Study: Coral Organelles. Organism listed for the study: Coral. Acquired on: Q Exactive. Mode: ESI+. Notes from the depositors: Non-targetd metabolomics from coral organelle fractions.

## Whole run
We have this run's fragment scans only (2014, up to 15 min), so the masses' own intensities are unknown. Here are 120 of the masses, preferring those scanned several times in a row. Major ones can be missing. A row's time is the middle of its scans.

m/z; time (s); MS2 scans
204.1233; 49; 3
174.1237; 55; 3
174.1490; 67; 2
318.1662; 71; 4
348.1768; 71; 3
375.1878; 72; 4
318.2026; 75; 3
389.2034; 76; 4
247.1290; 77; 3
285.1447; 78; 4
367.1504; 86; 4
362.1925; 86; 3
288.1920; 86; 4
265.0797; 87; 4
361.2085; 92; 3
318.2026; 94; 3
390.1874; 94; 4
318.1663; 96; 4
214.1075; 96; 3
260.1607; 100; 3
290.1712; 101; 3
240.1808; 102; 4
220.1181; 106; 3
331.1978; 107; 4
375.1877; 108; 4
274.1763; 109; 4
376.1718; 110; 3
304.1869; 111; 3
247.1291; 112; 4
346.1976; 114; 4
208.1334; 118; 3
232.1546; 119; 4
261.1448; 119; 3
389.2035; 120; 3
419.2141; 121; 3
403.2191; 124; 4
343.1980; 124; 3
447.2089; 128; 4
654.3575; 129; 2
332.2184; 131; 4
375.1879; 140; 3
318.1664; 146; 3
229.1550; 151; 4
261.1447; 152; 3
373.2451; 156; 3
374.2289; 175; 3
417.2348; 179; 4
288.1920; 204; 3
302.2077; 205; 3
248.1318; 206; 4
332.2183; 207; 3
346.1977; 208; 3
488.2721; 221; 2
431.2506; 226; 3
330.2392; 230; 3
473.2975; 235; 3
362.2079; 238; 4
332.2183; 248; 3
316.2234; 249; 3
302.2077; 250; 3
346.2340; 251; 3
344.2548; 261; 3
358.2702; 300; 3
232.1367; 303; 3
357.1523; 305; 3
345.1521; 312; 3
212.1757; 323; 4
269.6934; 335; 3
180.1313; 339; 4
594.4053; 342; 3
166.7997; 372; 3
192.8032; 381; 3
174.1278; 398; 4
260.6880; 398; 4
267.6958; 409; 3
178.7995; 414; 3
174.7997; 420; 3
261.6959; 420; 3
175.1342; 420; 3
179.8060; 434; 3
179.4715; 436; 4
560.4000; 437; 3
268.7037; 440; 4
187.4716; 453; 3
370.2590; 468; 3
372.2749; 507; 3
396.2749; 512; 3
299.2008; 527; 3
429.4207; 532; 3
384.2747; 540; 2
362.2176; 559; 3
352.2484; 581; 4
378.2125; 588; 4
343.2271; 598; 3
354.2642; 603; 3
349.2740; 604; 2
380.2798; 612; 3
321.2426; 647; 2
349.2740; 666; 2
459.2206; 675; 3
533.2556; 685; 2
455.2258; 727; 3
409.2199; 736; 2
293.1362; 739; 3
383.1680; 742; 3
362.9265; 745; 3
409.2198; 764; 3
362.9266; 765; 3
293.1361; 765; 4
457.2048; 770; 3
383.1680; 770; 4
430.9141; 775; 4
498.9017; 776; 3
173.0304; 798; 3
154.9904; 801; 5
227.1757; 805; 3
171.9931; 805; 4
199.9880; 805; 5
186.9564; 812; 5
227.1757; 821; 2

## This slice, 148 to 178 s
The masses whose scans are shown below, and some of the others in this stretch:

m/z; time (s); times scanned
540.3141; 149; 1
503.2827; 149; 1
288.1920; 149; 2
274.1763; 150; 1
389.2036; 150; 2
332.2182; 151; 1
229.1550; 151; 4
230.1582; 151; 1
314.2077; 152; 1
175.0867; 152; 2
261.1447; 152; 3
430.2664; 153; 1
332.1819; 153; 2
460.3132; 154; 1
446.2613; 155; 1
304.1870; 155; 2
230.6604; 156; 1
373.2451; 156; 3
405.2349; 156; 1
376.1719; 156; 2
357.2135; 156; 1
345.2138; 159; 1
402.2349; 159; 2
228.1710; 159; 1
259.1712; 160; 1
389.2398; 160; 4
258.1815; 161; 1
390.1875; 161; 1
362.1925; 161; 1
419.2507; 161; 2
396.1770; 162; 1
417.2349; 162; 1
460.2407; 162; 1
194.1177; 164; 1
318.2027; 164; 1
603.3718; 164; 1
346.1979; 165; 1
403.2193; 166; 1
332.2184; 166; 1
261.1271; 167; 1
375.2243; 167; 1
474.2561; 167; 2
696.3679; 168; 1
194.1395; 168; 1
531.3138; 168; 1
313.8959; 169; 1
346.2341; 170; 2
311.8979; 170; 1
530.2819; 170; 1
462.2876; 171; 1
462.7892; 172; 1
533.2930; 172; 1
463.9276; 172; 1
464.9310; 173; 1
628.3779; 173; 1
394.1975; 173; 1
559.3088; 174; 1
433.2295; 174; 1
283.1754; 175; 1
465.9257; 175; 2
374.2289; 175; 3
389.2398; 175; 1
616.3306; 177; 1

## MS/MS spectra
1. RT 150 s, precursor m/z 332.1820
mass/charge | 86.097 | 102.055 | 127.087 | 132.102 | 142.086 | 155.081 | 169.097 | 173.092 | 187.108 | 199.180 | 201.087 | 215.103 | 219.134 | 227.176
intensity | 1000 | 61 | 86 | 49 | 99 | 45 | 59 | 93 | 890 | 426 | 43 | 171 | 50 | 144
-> Ion C14H26N3O6+, likely [M+H]+ of C14H25N3O6; structure open.
Fragment ions: 86.097: C5H12N+; 102.055: C4H8NO2+; 127.087: C6H11N2O+; 132.102: C6H14NO2+; 142.086: C7H12NO2+; 155.081: C7H11N2O2+; 169.097: C8H13N2O2+; 173.092: C7H13N2O3+; 187.108: C8H15N2O3+; 199.180: C11H23N2O+; 201.087: C8H13N2O4+; 215.103: C9H15N2O4+; 219.134: C9H19N2O4+; 227.176: C12H23N2O2+
Chance of each structure for C14H25N3O6 [M+H]+: Asp-Val-Val, CC(C)C(NC(=O)C(NC(=O)C(N)CC(=O)O)C(C)C)C(=O)O: 14%; none of these: 86%

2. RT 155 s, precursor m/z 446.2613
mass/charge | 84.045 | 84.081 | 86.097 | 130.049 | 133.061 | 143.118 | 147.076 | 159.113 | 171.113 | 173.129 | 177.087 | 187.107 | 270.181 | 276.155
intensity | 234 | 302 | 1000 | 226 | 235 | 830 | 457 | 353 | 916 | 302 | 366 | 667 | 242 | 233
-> Ion C19H36N5O7+, likely [M+H]+ of C19H35N5O7; structure open.
Fragment ions: 84.045: C4H6NO+; 84.081: C5H10N+; 86.097: C5H12N+; 130.049: C5H8NO3+; 133.061: C4H9N2O3+; 143.118: C7H15N2O+; 147.076: C5H11N2O3+; 159.113: C7H15N2O2+; 171.113: C8H15N2O2+; 173.129: C8H17N2O2+; 177.087: C6H13N2O4+; 187.107: C8H15N2O3+; 270.181: C13H24N3O3+; 276.155: C11H22N3O5+

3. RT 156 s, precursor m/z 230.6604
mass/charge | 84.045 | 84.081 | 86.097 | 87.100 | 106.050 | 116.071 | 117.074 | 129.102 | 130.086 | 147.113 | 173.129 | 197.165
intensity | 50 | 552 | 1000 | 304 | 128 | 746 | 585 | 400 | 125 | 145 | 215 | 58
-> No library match. No confident formula.

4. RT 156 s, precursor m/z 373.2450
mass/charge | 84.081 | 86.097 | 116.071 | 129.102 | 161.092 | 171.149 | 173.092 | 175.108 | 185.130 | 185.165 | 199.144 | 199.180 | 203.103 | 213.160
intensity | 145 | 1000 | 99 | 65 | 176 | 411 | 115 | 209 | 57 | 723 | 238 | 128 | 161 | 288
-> Ion C17H33N4O5+, likely [M+H]+ of C17H32N4O5; structure open. Class: Polypeptides.
Fragment ions: 84.081: C5H10N+; 86.097: C5H12N+; 116.071: C5H10NO2+; 129.102: C6H13N2O+; 161.092: C6H13N2O3+; 171.149: C9H19N2O+; 173.092: C7H13N2O3+; 175.108: C7H15N2O3+; 185.165: C10H21N2O+; 199.144: C10H19N2O2+; 199.180: C11H23N2O+; 203.103: C8H15N2O4+; 213.160: C11H21N2O2+

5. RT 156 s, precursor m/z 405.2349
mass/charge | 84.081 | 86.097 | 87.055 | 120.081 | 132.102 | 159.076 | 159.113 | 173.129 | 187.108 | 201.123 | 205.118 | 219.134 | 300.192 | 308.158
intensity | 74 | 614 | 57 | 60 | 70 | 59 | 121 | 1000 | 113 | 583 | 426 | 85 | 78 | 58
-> [M+H]+ of C17H32N4O7; a weak lead is CC(C)CC(NC(=O)C(NC(=O)C(N)CO)C(C)C)C(=O)NC(CO)C(=O)O or something close to it. Class: Polypeptides.
Fragment ions: 84.081: C5H10N+; 86.097: C5H12N+; 87.055: C3H7N2O+; 120.081: C8H10N+; 132.102: C6H14NO2+; 159.076: C6H11N2O3+; 159.113: C7H15N2O2+; 173.129: C8H17N2O2+; 187.108: C8H15N2O3+; 201.123: C9H17N2O3+; 205.118: C8H17N2O4+; 219.134: C9H19N2O4+; 300.192: C14H26N3O4+

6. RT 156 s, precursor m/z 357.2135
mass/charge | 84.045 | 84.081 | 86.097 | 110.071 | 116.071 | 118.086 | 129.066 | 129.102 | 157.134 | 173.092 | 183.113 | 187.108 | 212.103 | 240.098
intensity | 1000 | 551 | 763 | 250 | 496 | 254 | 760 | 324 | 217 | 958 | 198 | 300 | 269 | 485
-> Ion C16H29N4O5+, likely [M+H]+ of C16H28N4O5; structure open.
Fragment ions: 84.045: C4H6NO+; 84.081: C5H10N+; 86.097: C5H12N+; 110.071: C5H8N3+; 116.071: C5H10NO2+; 118.086: C5H12NO2+; 129.066: C5H9N2O2+; 129.102: C6H13N2O+; 157.134: C8H17N2O+; 173.092: C7H13N2O3+; 183.113: C9H15N2O2+; 187.108: C8H15N2O3+; 212.103: C9H14N3O3+; 240.098: C10H14N3O4+

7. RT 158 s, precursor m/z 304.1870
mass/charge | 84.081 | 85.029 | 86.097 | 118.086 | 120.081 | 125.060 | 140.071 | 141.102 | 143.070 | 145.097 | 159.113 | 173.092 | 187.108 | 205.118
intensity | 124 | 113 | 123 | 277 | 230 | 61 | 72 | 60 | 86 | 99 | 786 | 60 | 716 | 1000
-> Ion C13H26N3O5+, likely [M+H]+ of C13H25N3O5; structure open.
Fragment ions: 84.081: C5H10N+; 85.029: C4H5O2+; 86.097: C5H12N+; 118.086: C5H12NO2+; 120.081: C8H10N+; 125.060: C7H9O2+; 140.071: C7H10NO2+; 141.102: C7H13N2O+; 143.070: C7H11O3+; 145.097: C6H13N2O2+; 159.113: C7H15N2O2+; 173.092: C7H13N2O3+; 187.108: C8H15N2O3+; 205.118: C8H17N2O4+

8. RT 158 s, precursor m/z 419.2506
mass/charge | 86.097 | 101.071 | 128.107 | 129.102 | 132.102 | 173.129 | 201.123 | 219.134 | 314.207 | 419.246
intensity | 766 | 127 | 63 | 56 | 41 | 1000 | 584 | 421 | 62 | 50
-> Ion C18H35N4O7+, likely [M+H]+ of C18H34N4O7; structure open. Class: Polypeptides.
Fragment ions: 86.097: C5H12N+; 101.071: C4H9N2O+; 128.107: C7H14NO+; 129.102: C6H13N2O+; 132.102: C6H14NO2+; 173.129: C8H17N2O2+; 201.123: C9H17N2O3+; 219.134: C9H19N2O4+; 314.207: C15H28N3O4+; 419.246: C18H35N4O7+ (precursor)

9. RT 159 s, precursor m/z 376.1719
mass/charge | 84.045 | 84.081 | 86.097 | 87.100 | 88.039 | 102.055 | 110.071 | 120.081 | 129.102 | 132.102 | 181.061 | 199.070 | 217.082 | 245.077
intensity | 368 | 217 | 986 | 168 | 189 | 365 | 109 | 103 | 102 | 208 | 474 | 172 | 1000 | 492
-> Ion C15H26N3O8+, likely [M+H]+ of C15H25N3O8; structure open. Class: Polypeptides.
Fragment ions: 84.045: C4H6NO+; 84.081: C5H10N+; 86.097: C5H12N+; 88.039: C3H6NO2+; 102.055: C4H8NO2+; 110.071: C5H8N3+; 120.081: C8H10N+; 129.102: C6H13N2O+; 132.102: C6H14NO2+; 181.061: C8H9N2O3+; 217.082: C8H13N2O5+; 245.077: C9H13N2O6+
Chance of each structure for C15H25N3O8 [M+H]+: Asp-Glu-Leu, CC(C)CC(NC(=O)C(CCC(=O)O)NC(=O)C(N)CC(=O)O)C(=O)O: 10%; Asp-Glu-Ile, CCC(C)C(NC(=O)C(CCC(=O)O)NC(=O)C(N)CC(=O)O)C(=O)O: 7%; Glu-Asp-Ile, CCC(C)C(NC(=O)C(CC(=O)O)NC(=O)C(N)CCC(=O)O)C(=O)O: 4%; none of these: 79%

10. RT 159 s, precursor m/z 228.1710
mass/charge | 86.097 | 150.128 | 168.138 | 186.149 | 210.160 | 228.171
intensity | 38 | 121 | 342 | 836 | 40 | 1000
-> Ion formula probably C11H22N3O2+.
Fragment ions: 86.097: C5H12N+; 150.128: C10H16N+; 168.138: C10H18NO+; 186.149: C10H20NO2+; 210.160: C11H20N3O+; 228.171: C11H22N3O2+ (precursor)

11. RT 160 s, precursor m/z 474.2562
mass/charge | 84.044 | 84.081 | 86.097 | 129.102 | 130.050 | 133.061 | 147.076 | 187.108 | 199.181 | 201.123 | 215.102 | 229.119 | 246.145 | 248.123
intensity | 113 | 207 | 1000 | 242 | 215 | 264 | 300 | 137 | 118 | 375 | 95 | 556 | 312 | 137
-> The ion is C20H36N5O8+.
Fragment ions: 84.044: C4H6NO+; 84.081: C5H10N+; 86.097: C5H12N+; 129.102: C6H13N2O+; 130.050: C5H8NO3+; 133.061: C4H9N2O3+; 147.076: C5H11N2O3+; 187.108: C8H15N2O3+; 199.181: C11H23N2O+; 201.123: C9H17N2O3+; 215.102: C9H15N2O4+; 229.119: C10H17N2O4+; 246.145: C10H20N3O4+

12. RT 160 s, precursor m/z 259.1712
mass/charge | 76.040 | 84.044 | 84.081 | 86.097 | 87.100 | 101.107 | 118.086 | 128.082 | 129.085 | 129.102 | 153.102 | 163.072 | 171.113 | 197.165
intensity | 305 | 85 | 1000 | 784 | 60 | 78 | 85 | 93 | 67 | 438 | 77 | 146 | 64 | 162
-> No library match. No confident formula.

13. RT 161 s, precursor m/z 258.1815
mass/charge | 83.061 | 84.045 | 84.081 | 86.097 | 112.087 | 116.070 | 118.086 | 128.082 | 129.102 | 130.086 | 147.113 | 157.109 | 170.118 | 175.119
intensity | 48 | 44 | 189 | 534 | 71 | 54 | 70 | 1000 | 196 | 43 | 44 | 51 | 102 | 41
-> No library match. Tentative formulas, best first: C12H24N3O3+ 0.58. If right, neutral C12H23N3O3, [M+H]+. Under C12H24N3O3+: peaks explained: 170.118 C9H16NO2+, 147.113 C6H15N2O2+, 129.102 C6H13N2O+, 128.082 C5H10N3O+, 118.086 C5H12NO2+, 116.070 C5H10NO2+, 112.087 C5H10N3+, 86.097 C5H12N+, 84.081 C5H10N+, 84.045 C4H6NO+, 83.061 C4H7N2+.

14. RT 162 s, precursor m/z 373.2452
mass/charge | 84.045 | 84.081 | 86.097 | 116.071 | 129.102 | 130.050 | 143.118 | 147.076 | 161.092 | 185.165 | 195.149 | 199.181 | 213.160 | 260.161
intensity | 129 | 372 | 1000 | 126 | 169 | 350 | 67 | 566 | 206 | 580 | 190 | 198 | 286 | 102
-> Ion C17H33N4O5+, likely [M+H]+ of C17H32N4O5; structure open.
Fragment ions: 84.045: C4H6NO+; 84.081: C5H10N+; 86.097: C5H12N+; 116.071: C5H10NO2+; 129.102: C6H13N2O+; 130.050: C5H8NO3+; 143.118: C7H15N2O+; 147.076: C5H11N2O3+; 161.092: C6H13N2O3+; 185.165: C10H21N2O+; 195.149: C11H19N2O+; 199.181: C11H23N2O+; 213.160: C11H21N2O2+; 260.161: C11H22N3O4+

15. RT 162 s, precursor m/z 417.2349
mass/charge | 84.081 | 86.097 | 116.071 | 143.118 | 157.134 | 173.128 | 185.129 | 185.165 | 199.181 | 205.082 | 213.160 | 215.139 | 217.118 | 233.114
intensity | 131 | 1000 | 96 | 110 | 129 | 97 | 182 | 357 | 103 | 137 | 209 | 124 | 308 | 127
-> Ion C18H33N4O7+, likely [M+H]+ of C18H32N4O7; structure open. Class: Polypeptides.
Fragment ions: 84.081: C5H10N+; 86.097: C5H12N+; 116.071: C5H10NO2+; 143.118: C7H15N2O+; 157.134: C8H17N2O+; 173.128: C8H17N2O2+; 185.129: C9H17N2O2+; 185.165: C10H21N2O+; 199.181: C11H23N2O+; 205.082: C7H13N2O5+; 213.160: C11H21N2O2+; 215.139: C10H19N2O3+; 217.118: C9H17N2O4+; 233.114: C9H17N2O5+

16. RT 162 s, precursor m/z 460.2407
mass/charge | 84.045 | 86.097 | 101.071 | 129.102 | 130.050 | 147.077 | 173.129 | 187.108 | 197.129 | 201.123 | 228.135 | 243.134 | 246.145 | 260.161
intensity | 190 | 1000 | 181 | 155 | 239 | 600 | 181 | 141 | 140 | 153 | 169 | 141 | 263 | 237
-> Ion C19H34N5O8+, likely [M+H]+ of C19H33N5O8; structure open. A better scan would help confirm this.
Fragment ions: 84.045: C4H6NO+; 86.097: C5H12N+; 101.071: C4H9N2O+; 129.102: C6H13N2O+; 130.050: C5H8NO3+; 147.077: C5H11N2O3+; 173.129: C8H17N2O2+; 187.108: C8H15N2O3+; 197.129: C10H17N2O2+; 201.123: C9H17N2O3+; 228.135: C10H18N3O3+; 243.134: C11H19N2O4+; 246.145: C10H20N3O4+; 260.161: C11H22N3O4+

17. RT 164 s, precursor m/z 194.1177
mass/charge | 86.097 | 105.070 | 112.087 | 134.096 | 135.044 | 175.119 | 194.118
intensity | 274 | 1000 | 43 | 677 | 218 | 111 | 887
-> Ion C11H16NO2+, likely [M+H]+ of C11H15NO2; structure open.
Fragment ions: 86.097: C5H12N+; 105.070: C8H9+; 134.096: C9H12N+; 135.044: C8H7O2+; 194.118: C11H16NO2+ (precursor)
Chance of each structure for C11H15NO2 [M+H]+: 3-(2-phenylethylamino)propanoic acid, O=C(O)CCNCCc1ccccc1: 34%; none of these: 66%

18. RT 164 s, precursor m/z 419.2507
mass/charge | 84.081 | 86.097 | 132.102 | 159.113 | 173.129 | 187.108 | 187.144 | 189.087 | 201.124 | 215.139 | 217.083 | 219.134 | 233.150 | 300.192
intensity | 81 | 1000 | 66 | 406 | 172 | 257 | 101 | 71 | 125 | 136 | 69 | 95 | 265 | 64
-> Ion C18H35N4O7+, likely [M+H]+ of C18H34N4O7; structure open.
Fragment ions: 84.081: C5H10N+; 86.097: C5H12N+; 132.102: C6H14NO2+; 159.113: C7H15N2O2+; 173.129: C8H17N2O2+; 187.108: C8H15N2O3+; 187.144: C9H19N2O2+; 189.087: C7H13N2O4+; 201.124: C9H17N2O3+; 215.139: C10H19N2O3+; 217.083: C8H13N2O5+; 219.134: C9H19N2O4+; 233.150: C10H21N2O4+; 300.192: C14H26N3O4+

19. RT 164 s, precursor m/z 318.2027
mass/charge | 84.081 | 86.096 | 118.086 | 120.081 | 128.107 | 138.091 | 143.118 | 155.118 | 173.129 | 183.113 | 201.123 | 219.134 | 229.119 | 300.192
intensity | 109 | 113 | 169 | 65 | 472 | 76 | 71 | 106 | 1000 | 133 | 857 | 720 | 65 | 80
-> Ion C14H28N3O5+, likely [M+H]+ of C14H27N3O5; structure open.
Fragment ions: 84.081: C5H10N+; 86.096: C5H12N+; 118.086: C5H12NO2+; 120.081: C8H10N+; 128.107: C7H14NO+; 138.091: C8H12NO+; 143.118: C7H15N2O+; 155.118: C8H15N2O+; 173.129: C8H17N2O2+; 183.113: C9H15N2O2+; 201.123: C9H17N2O3+; 219.134: C9H19N2O4+; 229.119: C10H17N2O4+; 300.192: C14H26N3O4+
Chance of each structure for C14H27N3O5 [M+H]+: Val-Thr-Val, CC(C)C(N)C(=O)NC(C(=O)NC(C(=O)O)C(C)C)C(C)O: 24%; none of these: 76%

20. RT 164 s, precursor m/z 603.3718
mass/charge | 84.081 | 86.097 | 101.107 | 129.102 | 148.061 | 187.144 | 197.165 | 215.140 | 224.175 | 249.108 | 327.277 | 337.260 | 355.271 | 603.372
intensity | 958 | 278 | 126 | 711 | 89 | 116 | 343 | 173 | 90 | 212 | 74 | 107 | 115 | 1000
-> Ion C27H51N6O9+, likely [M+H]+ of C27H50N6O9; structure open.
Fragment ions: 84.081: C5H10N+; 86.097: C5H12N+; 101.107: C5H13N2+; 129.102: C6H13N2O+; 148.061: C5H10NO4+; 187.144: C9H19N2O2+; 197.165: C11H21N2O+; 215.140: C10H19N2O3+; 224.175: C12H22N3O+; 249.108: C9H17N2O6+; 355.271: C18H35N4O3+; 603.372: C27H51N6O9+ (precursor)

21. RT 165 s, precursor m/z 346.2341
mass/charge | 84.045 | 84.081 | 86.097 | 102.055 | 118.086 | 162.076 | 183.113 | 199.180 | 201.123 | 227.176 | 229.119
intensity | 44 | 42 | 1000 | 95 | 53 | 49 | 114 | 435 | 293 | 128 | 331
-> Ion C16H32N3O5+, likely [M+H]+ of C16H31N3O5; structure open.
Fragment ions: 84.045: C4H6NO+; 84.081: C5H10N+; 86.097: C5H12N+; 102.055: C4H8NO2+; 118.086: C5H12NO2+; 162.076: C6H12NO4+; 183.113: C9H15N2O2+; 199.180: C11H23N2O+; 201.123: C9H17N2O3+; 227.176: C12H23N2O2+; 229.119: C10H17N2O4+

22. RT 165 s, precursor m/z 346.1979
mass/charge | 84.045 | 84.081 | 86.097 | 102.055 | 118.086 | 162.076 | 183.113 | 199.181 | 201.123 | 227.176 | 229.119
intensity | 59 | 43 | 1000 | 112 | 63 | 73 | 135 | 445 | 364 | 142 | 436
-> Ion C15H28N3O6+, likely [M+H]+ of C15H27N3O6; structure open.
Fragment ions: 84.045: C4H6NO+; 84.081: C5H10N+; 86.097: C5H12N+; 102.055: C4H8NO2+; 118.086: C5H12NO2+; 162.076: C6H12NO4+; 183.113: C9H15N2O2+; 199.181: C11H23N2O+; 201.123: C9H17N2O3+; 227.176: C12H23N2O2+; 229.119: C10H17N2O4+
Chance of each structure for C15H27N3O6 [M+H]+: Leu-Asp-Val, CC(C)CC(N)C(=O)NC(CC(=O)O)C(=O)NC(C(=O)O)C(C)C: 16%; Ile-Asp-Val, CCC(C)C(N)C(=O)NC(CC(=O)O)C(=O)NC(C(=O)O)C(C)C: 6%; Glu-Val-Val, CC(C)C(NC(=O)C(NC(=O)C(N)CCC(=O)O)C(C)C)C(=O)O: 5%; Asp-Leu-Val, CC(C)CC(NC(=O)C(N)CC(=O)O)C(=O)NC(C(=O)O)C(C)C: 4%; none of these: 69%

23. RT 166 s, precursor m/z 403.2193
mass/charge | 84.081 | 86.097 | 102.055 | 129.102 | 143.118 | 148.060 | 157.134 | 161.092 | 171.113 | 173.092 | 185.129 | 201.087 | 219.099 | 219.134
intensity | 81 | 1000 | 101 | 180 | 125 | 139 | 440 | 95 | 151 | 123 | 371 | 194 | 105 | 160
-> Ion C17H31N4O7+, likely [M+H]+ of C17H30N4O7; structure open. Class: Polypeptides.
Fragment ions: 84.081: C5H10N+; 86.097: C5H12N+; 102.055: C4H8NO2+; 129.102: C6H13N2O+; 143.118: C7H15N2O+; 148.060: C5H10NO4+; 157.134: C8H17N2O+; 161.092: C6H13N2O3+; 171.113: C8H15N2O2+; 173.092: C7H13N2O3+; 185.129: C9H17N2O2+; 201.087: C8H13N2O4+; 219.134: C9H19N2O4+

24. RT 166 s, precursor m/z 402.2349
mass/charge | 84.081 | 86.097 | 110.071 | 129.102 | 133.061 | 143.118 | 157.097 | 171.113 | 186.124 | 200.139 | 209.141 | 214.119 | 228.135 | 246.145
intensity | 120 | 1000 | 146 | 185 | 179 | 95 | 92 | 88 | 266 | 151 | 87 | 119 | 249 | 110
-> Ion C17H32N5O6+, likely [M+H]+ of C17H31N5O6; structure open.
Fragment ions: 84.081: C5H10N+; 86.097: C5H12N+; 110.071: C5H8N3+; 129.102: C6H13N2O+; 133.061: C4H9N2O3+; 143.118: C7H15N2O+; 157.097: C7H13N2O2+; 171.113: C8H15N2O2+; 186.124: C8H16N3O2+; 200.139: C9H18N3O2+; 209.141: C10H17N4O+; 214.119: C9H16N3O3+; 228.135: C10H18N3O3+; 246.145: C10H20N3O4+

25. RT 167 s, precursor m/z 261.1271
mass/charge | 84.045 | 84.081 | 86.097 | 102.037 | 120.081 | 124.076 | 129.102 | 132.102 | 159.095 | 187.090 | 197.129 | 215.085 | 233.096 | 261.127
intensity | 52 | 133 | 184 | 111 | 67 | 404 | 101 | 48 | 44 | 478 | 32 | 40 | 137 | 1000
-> Ion formula probably C11H21N2O3S+. Class: Carboxylic acids and derivatives.
Fragment ions: 84.045: C4H6NO+; 84.081: C5H10N+; 86.097: C5H12N+; 102.037: C4H8NS+; 120.081: C8H10N+; 124.076: C7H10NO+; 129.102: C6H13N2O+; 132.102: C6H14NO2+; 159.095: C7H15N2S+; 187.090: C8H15N2OS+; 197.129: C10H17N2O2+; 215.085: C9H15N2O2S+; 233.096: C9H17N2O3S+; 261.127: C11H21N2O3S+ (precursor)

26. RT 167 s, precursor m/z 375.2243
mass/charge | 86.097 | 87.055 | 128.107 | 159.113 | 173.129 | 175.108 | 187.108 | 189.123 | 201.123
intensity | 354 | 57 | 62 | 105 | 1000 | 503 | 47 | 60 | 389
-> Ion C16H31N4O6+, likely [M+H]+ of C16H30N4O6; structure open.
Fragment ions: 86.097: C5H12N+; 87.055: C3H7N2O+; 128.107: C7H14NO+; 159.113: C7H15N2O2+; 173.129: C8H17N2O2+; 175.108: C7H15N2O3+; 187.108: C8H15N2O3+; 189.123: C8H17N2O3+; 201.123: C9H17N2O3+
Chance of each structure for C16H30N4O6 [M+H]+: CCC(C)C(NC(=O)C(N)CO)C(=O)NC(C(=O)NCC(=O)O)C(C)C (in silico): 7%; CC(C)CC(NC(=O)C(N)CO)C(=O)NC(C(=O)NCC(=O)O)C(C)C (in silico): 5%; none of these: 88%

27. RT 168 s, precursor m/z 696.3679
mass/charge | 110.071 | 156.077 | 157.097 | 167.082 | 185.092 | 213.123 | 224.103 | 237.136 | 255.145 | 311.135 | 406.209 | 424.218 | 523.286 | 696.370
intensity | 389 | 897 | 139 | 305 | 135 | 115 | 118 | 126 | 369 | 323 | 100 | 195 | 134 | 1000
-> Ion formula probably C30H50N9O10+.
Fragment ions: 110.071: C5H8N3+; 156.077: C6H10N3O2+; 157.097: C7H13N2O2+; 167.082: C8H11N2O2+; 185.092: C8H13N2O3+; 213.123: C10H17N2O3+; 224.103: C10H14N3O3+; 237.136: C13H19NO3+•; 255.145: C11H19N4O3+; 406.209: C19H28N5O5+; 696.370: C30H50N9O10+ (precursor)

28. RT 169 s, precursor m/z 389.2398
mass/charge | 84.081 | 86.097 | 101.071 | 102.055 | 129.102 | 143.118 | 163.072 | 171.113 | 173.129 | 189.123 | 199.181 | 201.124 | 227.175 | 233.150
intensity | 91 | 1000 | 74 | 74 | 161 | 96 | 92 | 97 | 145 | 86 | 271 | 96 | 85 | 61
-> Ion C17H33N4O6+, likely [M+H]+ of C17H32N4O6; structure open.
Fragment ions: 84.081: C5H10N+; 86.097: C5H12N+; 101.071: C4H9N2O+; 102.055: C4H8NO2+; 129.102: C6H13N2O+; 143.118: C7H15N2O+; 163.072: C5H11N2O4+; 171.113: C8H15N2O2+; 173.129: C8H17N2O2+; 189.123: C8H17N2O3+; 199.181: C11H23N2O+; 201.124: C9H17N2O3+; 227.175: C12H23N2O2+; 233.150: C10H21N2O4+

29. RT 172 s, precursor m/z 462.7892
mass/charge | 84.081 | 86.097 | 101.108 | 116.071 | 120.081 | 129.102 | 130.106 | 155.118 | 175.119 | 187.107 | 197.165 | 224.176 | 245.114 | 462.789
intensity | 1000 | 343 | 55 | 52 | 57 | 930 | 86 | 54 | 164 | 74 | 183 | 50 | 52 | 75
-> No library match. No confident formula. Fragments with one fitting formula: 155.118 C8H15N2O+, 129.102 C6H13N2O+, 120.081 C8H10N+, 116.071 C5H10NO2+, 101.108 C5H13N2+, 86.097 C5H12N+, 84.081 C5H10N+. Often a marker: 86.097 (leucine or isoleucine immonium), 84.081 (lysine or pipecolate immonium); isomers are possible.

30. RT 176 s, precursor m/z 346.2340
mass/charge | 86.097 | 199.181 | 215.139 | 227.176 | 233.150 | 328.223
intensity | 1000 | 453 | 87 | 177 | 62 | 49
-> Ion C16H32N3O5+, likely [M+H]+ of C16H31N3O5; structure open.
Fragment ions: 86.097: C5H12N+; 199.181: C11H23N2O+; 215.139: C10H19N2O3+; 227.176: C12H23N2O2+; 233.150: C10H21N2O4+; 328.223: C16H30N3O4+

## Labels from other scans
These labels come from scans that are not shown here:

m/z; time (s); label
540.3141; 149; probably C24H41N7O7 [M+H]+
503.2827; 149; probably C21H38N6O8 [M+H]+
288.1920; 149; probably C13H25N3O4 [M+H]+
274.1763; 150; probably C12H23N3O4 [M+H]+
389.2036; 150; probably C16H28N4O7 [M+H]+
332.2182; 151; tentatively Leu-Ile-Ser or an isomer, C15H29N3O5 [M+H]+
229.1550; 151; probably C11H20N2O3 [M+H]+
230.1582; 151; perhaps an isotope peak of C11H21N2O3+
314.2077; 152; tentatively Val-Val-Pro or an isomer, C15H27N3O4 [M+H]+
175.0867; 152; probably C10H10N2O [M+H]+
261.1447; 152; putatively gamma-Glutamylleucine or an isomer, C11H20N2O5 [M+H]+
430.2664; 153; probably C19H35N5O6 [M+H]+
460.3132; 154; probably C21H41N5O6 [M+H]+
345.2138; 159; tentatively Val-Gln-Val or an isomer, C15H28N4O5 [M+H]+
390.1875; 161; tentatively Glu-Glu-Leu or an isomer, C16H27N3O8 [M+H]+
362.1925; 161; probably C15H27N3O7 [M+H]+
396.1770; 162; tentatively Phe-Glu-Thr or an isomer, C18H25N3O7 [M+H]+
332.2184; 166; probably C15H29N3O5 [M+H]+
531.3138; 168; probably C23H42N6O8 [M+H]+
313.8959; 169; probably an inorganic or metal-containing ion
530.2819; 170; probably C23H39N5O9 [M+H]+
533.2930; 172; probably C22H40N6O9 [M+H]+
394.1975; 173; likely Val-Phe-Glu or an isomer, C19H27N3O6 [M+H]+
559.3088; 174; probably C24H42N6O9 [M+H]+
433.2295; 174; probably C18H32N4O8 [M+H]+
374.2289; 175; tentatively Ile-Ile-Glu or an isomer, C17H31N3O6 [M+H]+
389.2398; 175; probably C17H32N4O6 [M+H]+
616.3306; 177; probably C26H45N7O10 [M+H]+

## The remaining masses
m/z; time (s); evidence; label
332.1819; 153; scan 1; probably C14H25N3O6 [M+H]+
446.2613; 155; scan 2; probably C19H35N5O7 [M+H]+
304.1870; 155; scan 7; probably C13H25N3O5 [M+H]+
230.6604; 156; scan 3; not assigned
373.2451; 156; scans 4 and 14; probably C17H32N4O5 [M+H]+
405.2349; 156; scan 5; tentatively CC(C)CC(NC(=O)C(NC(=O)C(N)CO)C(C)C)C(=O)NC(CO)C(=O)O or an isomer, C17H32N4O7 [M+H]+
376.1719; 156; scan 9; probably C15H25N3O8 [M+H]+
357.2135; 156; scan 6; probably C16H28N4O5 [M+H]+
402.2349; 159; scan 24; probably C17H31N5O6 [M+H]+
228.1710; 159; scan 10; tentatively C11H22N3O2+
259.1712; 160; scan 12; not assigned
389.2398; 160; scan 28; probably C17H32N4O6 [M+H]+
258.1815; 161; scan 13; not assigned
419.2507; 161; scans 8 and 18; probably C18H34N4O7 [M+H]+
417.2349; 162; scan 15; probably C18H32N4O7 [M+H]+
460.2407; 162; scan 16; probably C19H33N5O8 [M+H]+
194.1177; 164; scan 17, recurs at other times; probably C11H15NO2 [M+H]+ (perhaps background, or a peak's tail)
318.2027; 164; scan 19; probably C14H27N3O5 [M+H]+
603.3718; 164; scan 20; probably C27H50N6O9 [M+H]+
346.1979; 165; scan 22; probably C15H27N3O6 [M+H]+
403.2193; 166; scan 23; probably C17H30N4O7 [M+H]+
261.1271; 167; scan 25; tentatively C11H21N2O3S+
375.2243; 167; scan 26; probably C16H30N4O6 [M+H]+
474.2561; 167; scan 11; C20H36N5O8+
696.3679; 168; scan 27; tentatively C30H50N9O10+
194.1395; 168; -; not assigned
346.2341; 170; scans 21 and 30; probably C16H31N3O5 [M+H]+
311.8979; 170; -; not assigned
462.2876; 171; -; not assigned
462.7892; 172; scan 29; not assigned
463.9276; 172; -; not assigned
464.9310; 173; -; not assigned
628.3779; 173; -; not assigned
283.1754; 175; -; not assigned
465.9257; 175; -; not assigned